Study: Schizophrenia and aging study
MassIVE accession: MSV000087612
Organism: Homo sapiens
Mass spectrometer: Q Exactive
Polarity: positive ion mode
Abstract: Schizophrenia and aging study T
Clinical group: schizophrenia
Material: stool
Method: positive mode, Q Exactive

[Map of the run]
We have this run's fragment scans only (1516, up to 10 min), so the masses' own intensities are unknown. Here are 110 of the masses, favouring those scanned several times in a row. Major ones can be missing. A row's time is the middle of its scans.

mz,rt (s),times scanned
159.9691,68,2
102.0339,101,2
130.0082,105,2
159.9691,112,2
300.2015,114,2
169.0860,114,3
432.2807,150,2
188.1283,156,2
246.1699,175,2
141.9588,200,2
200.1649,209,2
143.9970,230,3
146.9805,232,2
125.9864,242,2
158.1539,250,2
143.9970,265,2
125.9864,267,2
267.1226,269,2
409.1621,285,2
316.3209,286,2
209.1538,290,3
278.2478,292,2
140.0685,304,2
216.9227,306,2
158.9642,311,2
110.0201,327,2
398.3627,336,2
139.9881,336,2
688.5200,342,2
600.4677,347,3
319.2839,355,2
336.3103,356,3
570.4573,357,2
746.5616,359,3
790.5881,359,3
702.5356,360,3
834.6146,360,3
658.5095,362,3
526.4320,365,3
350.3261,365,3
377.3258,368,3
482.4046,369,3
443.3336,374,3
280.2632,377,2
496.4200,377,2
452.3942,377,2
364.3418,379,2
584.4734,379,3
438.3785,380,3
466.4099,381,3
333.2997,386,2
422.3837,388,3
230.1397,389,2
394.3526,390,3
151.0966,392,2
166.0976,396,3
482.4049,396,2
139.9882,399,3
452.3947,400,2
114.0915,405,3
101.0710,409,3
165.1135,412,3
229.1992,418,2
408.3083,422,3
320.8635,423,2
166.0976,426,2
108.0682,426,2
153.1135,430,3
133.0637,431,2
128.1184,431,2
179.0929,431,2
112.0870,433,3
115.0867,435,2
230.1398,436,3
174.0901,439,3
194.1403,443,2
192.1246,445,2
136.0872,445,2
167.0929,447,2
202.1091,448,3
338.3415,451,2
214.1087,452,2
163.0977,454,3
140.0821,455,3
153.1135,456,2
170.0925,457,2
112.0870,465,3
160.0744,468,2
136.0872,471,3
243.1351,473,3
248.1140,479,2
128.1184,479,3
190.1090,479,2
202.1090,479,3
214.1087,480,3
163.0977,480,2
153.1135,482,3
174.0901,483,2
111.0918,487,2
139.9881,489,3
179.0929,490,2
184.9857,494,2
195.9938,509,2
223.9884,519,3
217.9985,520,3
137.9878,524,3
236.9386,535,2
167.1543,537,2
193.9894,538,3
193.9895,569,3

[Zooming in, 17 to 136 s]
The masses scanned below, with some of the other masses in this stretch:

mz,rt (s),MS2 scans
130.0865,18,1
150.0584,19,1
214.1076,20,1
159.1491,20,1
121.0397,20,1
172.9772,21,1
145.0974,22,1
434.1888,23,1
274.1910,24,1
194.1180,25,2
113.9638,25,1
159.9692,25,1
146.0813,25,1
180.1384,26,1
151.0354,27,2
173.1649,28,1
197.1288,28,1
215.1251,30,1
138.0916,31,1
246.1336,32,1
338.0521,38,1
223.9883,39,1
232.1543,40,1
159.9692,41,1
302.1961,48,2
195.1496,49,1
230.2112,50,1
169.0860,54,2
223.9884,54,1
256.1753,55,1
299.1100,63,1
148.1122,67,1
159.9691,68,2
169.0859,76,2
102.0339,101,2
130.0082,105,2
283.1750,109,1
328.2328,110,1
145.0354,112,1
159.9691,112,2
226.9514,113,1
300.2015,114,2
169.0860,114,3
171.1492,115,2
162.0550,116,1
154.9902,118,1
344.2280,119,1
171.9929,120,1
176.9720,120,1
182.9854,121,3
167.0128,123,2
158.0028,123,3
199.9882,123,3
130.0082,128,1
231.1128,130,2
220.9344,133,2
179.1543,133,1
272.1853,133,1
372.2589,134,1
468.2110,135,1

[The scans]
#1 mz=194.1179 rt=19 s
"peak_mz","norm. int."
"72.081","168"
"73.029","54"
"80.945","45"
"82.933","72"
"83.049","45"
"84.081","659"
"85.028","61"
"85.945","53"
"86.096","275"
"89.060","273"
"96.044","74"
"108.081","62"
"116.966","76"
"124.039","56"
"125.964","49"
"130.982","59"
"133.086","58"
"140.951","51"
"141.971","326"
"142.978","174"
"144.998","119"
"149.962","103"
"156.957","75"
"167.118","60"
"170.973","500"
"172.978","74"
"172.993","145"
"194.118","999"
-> Ion formula C11H16NO2+; adduct and structure open. A better scan would help confirm this.

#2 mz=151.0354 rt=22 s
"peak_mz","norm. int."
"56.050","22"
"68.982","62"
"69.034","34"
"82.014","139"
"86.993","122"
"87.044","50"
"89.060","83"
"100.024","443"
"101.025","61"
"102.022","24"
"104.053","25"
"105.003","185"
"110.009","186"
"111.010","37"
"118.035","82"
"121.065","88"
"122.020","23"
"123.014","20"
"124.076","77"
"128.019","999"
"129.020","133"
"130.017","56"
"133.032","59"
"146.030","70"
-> Reads as magnesium adduct ion (MgC5H7N2O2+). (p = 0.79)

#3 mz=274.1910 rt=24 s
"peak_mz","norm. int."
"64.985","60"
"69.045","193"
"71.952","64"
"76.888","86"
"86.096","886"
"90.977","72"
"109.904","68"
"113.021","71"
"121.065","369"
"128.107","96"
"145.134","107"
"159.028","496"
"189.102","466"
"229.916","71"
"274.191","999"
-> Small ions: 145.134 C7H17N2O+, 128.107 C7H14NO+, 121.065 C8H9O+, 86.096 C5H12N+, 69.045 C3H5N2+. Commonly read as 86.096 (leucine or isoleucine immonium), though other structures fit.

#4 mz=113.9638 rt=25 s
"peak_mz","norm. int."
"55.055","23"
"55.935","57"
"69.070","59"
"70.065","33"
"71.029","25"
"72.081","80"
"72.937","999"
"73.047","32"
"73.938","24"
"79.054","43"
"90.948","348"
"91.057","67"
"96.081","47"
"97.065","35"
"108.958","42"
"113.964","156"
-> Reads as iron adduct ion (FeC2H4NO+). (p = 0.97)

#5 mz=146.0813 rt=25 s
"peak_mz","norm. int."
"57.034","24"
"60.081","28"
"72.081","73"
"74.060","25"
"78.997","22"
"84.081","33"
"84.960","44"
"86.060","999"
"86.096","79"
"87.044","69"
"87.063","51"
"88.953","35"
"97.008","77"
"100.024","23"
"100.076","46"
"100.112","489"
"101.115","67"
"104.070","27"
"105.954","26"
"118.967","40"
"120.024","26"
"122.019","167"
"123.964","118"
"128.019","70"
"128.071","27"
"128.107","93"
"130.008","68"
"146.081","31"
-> Likely formula C6H11NO3 ([M+H]+, ion C6H12NO3+). (p = 0.95).
Ranked candidates for C6H11NO3 [M+H]+: 4-acetamidobutanoate, CC(=O)NCCCC(=O)O 0.24 | not listed 0.76
Fragment ions: 146.081: C6H12NO3+ precursor | 100.076: C5H10NO+ (loss of CH2O2) | 87.044: C4H7O2+ (loss of C2H5NO) | 86.060: C4H8NO+ (loss of C2H4O2) | 72.081: C4H10N+ (loss of C2H2O3)

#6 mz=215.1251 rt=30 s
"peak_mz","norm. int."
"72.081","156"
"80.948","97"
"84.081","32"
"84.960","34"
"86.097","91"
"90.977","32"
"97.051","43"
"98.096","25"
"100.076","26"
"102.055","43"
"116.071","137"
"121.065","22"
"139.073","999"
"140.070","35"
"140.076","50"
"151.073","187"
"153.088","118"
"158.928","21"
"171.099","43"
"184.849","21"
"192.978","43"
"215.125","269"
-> Likely formula C7H14N6O2 ([M+H]+, ion C7H15N6O2+). (p = 0.94).
Fragment ions: 215.125: C7H15N6O2+ precursor | 102.055: C4H8NO2+ | 72.081: C4H10N+

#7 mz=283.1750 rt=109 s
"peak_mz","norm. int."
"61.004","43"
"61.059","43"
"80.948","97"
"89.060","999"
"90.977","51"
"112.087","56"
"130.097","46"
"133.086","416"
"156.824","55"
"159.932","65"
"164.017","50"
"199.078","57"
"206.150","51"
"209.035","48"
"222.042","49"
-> [M+H]+ of C12H26O7, probably Hexaethylene glycol, OCCOCCOCCOCCOCCOCCO. (p = 0.87). Likely class: Organooxygen compounds. A better scan would help confirm this.
Ranked candidates for C12H26O7 [M+H]+: Hexaethylene glycol, OCCOCCOCCOCCOCCOCCO 0.87 | not listed 0.13
Fragment ions: 133.086: C6H13O3+ (*CCOCCOCCO) | 89.060: C4H9O2+ (*CCOCCO)

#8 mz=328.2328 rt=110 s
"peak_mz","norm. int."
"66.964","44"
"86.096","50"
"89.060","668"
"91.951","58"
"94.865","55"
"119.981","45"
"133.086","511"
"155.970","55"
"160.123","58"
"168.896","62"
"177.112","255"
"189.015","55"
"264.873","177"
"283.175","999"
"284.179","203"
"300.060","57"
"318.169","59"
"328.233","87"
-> Tentatively CCOCCOCCOCCOCCOCCOCCO (C14H30O7, [M+NH4]+). (p = 0.60). Likely class: Organooxygen compounds.
Ranked candidates for C14H30O7 [M+NH4]+: CCOCCOCCOCCOCCOCCOCCO 0.60 | not listed 0.40
Fragment ions: 328.233: C14H34NO7+ precursor | 283.175: C12H27O7+ (loss of C2H7N) | 177.112: C8H17O4+ | 133.086: C6H13O3+ | 89.060: C4H9O2+

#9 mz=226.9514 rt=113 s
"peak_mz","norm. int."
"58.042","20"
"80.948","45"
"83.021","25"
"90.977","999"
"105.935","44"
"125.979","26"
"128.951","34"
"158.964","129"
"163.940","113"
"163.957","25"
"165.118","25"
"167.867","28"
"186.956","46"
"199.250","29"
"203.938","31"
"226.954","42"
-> Likely salt cluster ion. (p = 0.80)

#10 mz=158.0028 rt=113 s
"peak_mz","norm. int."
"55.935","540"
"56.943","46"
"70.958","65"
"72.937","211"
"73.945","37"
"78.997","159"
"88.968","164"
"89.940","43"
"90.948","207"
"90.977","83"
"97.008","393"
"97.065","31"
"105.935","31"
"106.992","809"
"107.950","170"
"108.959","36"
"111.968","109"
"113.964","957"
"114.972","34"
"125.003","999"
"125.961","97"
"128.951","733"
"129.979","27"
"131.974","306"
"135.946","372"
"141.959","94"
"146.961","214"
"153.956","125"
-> Reads as iron adduct ion (FeC5H10O2+). A better scan would help confirm this. (p = 0.95)

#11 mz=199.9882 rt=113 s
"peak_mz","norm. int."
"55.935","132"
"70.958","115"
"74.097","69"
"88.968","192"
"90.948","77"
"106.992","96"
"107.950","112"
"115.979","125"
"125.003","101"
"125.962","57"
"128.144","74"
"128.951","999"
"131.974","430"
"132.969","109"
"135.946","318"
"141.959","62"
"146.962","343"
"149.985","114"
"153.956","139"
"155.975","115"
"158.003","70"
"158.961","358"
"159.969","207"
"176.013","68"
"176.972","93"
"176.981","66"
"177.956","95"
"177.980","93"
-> Likely inorganic or metal-containing ion. (p = 0.80)

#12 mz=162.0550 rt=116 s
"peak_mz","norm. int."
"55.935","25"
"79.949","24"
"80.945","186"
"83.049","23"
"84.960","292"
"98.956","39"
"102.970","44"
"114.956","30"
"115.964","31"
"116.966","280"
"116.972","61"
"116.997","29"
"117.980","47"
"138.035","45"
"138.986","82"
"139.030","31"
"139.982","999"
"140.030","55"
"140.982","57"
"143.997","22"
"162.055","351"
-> Reads as magnesium adduct ion (MgC3H12N3OS+). (p = 0.56)

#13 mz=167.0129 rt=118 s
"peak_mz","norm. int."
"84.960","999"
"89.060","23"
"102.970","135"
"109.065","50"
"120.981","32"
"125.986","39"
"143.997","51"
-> Likely inorganic or metal-containing ion. (p = 0.80)

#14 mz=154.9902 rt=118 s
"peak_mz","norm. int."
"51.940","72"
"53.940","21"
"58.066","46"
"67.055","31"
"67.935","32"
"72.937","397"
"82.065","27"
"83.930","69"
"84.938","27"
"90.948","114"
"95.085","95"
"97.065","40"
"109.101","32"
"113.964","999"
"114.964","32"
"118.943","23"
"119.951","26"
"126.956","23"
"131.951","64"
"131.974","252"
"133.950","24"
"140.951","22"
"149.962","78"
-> Likely inorganic or metal-containing ion. (p = 0.80)

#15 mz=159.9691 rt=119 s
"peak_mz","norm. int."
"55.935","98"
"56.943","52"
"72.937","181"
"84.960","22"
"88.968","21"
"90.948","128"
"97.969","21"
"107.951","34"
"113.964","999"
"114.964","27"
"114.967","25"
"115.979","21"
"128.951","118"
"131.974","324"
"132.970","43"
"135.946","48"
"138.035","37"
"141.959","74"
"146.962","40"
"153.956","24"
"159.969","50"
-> Likely inorganic or metal-containing ion. (p = 0.80)

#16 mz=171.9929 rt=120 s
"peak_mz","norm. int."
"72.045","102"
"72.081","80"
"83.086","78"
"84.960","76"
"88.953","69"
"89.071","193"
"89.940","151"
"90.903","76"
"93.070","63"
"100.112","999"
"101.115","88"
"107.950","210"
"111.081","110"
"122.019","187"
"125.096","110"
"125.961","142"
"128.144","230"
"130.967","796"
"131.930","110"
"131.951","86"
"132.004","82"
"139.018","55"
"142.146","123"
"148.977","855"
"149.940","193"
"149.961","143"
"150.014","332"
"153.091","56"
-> Likely inorganic or metal-containing ion. (p = 0.80)

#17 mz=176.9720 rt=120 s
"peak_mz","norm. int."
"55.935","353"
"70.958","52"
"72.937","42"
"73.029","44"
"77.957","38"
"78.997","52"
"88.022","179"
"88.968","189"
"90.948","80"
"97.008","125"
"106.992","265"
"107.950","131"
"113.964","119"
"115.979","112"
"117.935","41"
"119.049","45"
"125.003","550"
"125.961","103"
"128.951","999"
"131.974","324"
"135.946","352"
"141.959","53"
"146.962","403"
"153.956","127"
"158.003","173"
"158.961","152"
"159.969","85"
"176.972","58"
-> Likely inorganic or metal-containing ion. (p = 0.80)

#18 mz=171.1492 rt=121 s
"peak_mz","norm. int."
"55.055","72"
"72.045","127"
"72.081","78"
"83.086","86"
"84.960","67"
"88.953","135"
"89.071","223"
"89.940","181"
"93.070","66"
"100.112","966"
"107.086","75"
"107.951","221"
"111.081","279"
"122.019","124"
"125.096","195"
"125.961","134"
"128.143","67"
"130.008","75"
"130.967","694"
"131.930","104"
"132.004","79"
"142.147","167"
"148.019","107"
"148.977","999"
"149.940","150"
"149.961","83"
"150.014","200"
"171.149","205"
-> Likely formula C9H18N2O ([M+H]+, ion C9H19N2O+). Some main peaks are unassigned, so the spectrum may be mixed.

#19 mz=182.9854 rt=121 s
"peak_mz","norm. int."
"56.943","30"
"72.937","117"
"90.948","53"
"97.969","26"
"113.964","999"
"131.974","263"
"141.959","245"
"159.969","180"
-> Likely inorganic or metal-containing ion. (p = 0.80)

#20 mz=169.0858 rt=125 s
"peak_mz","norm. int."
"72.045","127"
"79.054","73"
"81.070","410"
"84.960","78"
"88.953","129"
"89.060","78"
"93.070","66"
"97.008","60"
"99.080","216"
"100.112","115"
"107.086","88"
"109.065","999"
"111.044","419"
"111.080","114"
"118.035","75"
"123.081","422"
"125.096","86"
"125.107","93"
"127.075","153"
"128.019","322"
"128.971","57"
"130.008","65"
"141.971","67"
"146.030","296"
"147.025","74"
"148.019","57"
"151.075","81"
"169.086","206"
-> Likely formula C9H12O3 ([M+H]+, ion C9H13O3+). (p = 0.86).
Ranked candidates for C9H12O3 [M+H]+: 3,5-dimethyl-5-(2-oxopropyl)furan-2-one, CC(=O)CC1(C)C=C(C)C(=O)O1 0.19 | 3-methyl-2-(3-oxobutyl)-2H-furan-5-one, CC(=O)CCC1OC(=O)C=C1C 0.08 | CC(=O)CCC1=C(C)COC1=O (in silico) 0.07 | CC(=O)CC1OC(=O)C(C)=C1C (in silico) 0.03 | not listed 0.63
Fragment ions: 169.086: C9H13O3+ precursor | 151.075: C9H11O2+ (loss of H2O) | 127.075: C7H11O2+ (loss of C2H2O) | 125.096: C8H13O+ (loss of CO2) | 123.081: C8H11O+ (loss of CH2O2) | 111.080: C7H11O+ (loss of C2H2O2) | 111.044: C6H7O2+ (loss of C3H6O) | 109.065: C7H9O+ (loss of C2H4O2) | 107.086: C8H11+ (loss of CH2O3) | 99.080: C6H11O+ (loss of C3H2O2) | 93.070: C7H9+ (loss of C2H4O3) | 89.060: C4H9O2+ (loss of C5H4O) | 81.070: C6H9+ (loss of C3H4O3) | 79.054: C6H7+ (loss of C3H6O3)

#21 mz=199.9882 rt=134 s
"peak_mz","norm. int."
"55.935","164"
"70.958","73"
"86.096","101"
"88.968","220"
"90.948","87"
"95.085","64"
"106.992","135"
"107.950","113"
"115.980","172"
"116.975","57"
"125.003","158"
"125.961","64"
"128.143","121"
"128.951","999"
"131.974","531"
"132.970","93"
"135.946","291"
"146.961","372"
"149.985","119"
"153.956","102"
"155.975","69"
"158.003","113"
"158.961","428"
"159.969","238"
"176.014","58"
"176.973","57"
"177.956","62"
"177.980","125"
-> Likely inorganic or metal-containing ion. (p = 0.80)

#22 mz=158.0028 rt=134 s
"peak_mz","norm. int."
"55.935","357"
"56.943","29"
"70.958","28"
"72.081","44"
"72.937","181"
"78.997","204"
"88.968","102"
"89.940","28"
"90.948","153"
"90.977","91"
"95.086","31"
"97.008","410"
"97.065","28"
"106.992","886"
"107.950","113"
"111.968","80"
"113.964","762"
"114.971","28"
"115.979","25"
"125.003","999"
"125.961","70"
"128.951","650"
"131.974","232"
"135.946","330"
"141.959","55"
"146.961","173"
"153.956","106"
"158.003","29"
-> Reads as iron adduct ion (FeC5H10O2+). A better scan would help confirm this. (p = 0.95)

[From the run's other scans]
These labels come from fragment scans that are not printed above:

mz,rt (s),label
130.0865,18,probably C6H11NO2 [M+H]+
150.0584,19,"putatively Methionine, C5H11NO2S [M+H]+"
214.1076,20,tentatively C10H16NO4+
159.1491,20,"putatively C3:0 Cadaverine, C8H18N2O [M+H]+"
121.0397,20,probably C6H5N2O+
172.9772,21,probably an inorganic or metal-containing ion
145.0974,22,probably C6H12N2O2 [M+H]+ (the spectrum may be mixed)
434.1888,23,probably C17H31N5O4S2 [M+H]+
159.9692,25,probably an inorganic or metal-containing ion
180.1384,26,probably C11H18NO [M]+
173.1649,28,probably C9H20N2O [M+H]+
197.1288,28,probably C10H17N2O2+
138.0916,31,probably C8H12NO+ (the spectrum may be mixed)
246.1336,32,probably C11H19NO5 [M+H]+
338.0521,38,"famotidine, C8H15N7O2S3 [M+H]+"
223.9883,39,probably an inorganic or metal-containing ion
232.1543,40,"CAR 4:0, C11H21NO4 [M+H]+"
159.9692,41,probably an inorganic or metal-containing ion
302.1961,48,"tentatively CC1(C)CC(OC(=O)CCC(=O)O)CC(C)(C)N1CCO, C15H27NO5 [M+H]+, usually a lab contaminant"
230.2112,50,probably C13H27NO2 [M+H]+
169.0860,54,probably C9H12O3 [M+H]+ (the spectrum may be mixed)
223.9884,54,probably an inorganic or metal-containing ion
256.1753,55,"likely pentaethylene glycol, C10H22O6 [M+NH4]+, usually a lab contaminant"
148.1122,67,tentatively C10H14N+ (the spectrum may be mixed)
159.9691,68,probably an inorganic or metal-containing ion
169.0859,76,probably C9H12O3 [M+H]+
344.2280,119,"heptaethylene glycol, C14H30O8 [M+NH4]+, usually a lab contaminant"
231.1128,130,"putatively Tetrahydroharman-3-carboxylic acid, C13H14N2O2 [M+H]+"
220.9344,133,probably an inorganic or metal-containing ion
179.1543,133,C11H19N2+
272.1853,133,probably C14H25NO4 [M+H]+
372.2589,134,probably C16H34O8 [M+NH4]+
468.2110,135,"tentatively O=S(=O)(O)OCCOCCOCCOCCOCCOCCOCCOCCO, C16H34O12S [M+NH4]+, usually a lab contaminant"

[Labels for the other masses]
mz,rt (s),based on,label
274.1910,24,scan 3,unlabelled
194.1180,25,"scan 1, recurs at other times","probably C11H16NO2+ (perhaps background, or a peak's tail)"
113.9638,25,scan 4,probably an iron adduct ion
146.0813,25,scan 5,probably C6H11NO3 [M+H]+
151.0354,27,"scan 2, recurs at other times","probably a magnesium adduct ion (perhaps background, or a peak's tail)"
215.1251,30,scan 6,probably C7H14N6O2 [M+H]+
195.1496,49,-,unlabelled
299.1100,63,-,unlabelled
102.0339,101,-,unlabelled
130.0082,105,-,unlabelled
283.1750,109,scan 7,"likely Hexaethylene glycol, C12H26O7 [M+H]+, usually a lab contaminant"
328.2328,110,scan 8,"tentatively CCOCCOCCOCCOCCOCCOCCO, C14H30O7 [M+NH4]+, usually a lab contaminant"
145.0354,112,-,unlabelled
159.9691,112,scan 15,probably an inorganic or metal-containing ion
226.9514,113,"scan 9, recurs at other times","probably a salt cluster ion (perhaps background, or a peak's tail)"
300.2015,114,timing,"probably [M+NH4]+ of the molecule that gives 283.1750 (likely Hexaethylene glycol), usually a lab contaminant"
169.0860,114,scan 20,probably C9H12O3 [M+H]+
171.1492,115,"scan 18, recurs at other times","probably C9H18N2O [M+H]+ (the spectrum may be mixed) (perhaps background, or a peak's tail)"
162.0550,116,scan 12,probably a magnesium adduct ion
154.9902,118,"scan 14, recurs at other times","probably an inorganic or metal-containing ion (perhaps background, or a peak's tail)"
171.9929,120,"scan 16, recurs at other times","probably an inorganic or metal-containing ion (perhaps background, or a peak's tail)"
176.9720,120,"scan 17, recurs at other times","probably an inorganic or metal-containing ion (perhaps background, or a peak's tail)"
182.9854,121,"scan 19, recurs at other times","probably an inorganic or metal-containing ion (perhaps background, or a peak's tail)"
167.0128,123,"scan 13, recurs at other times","probably an inorganic or metal-containing ion (perhaps background, or a peak's tail)"
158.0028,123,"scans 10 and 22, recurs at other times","probably an iron adduct ion (perhaps background, or a peak's tail)"
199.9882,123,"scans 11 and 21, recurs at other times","probably an inorganic or metal-containing ion (perhaps background, or a peak's tail)"
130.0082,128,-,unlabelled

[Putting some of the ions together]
- At 109 s, 2 masses probably come from one molecule, likely Hexaethylene glycol (C12H26O7), usually a lab contaminant: 283.1750 [M+H]+ and 300.2015 [M+NH4]+.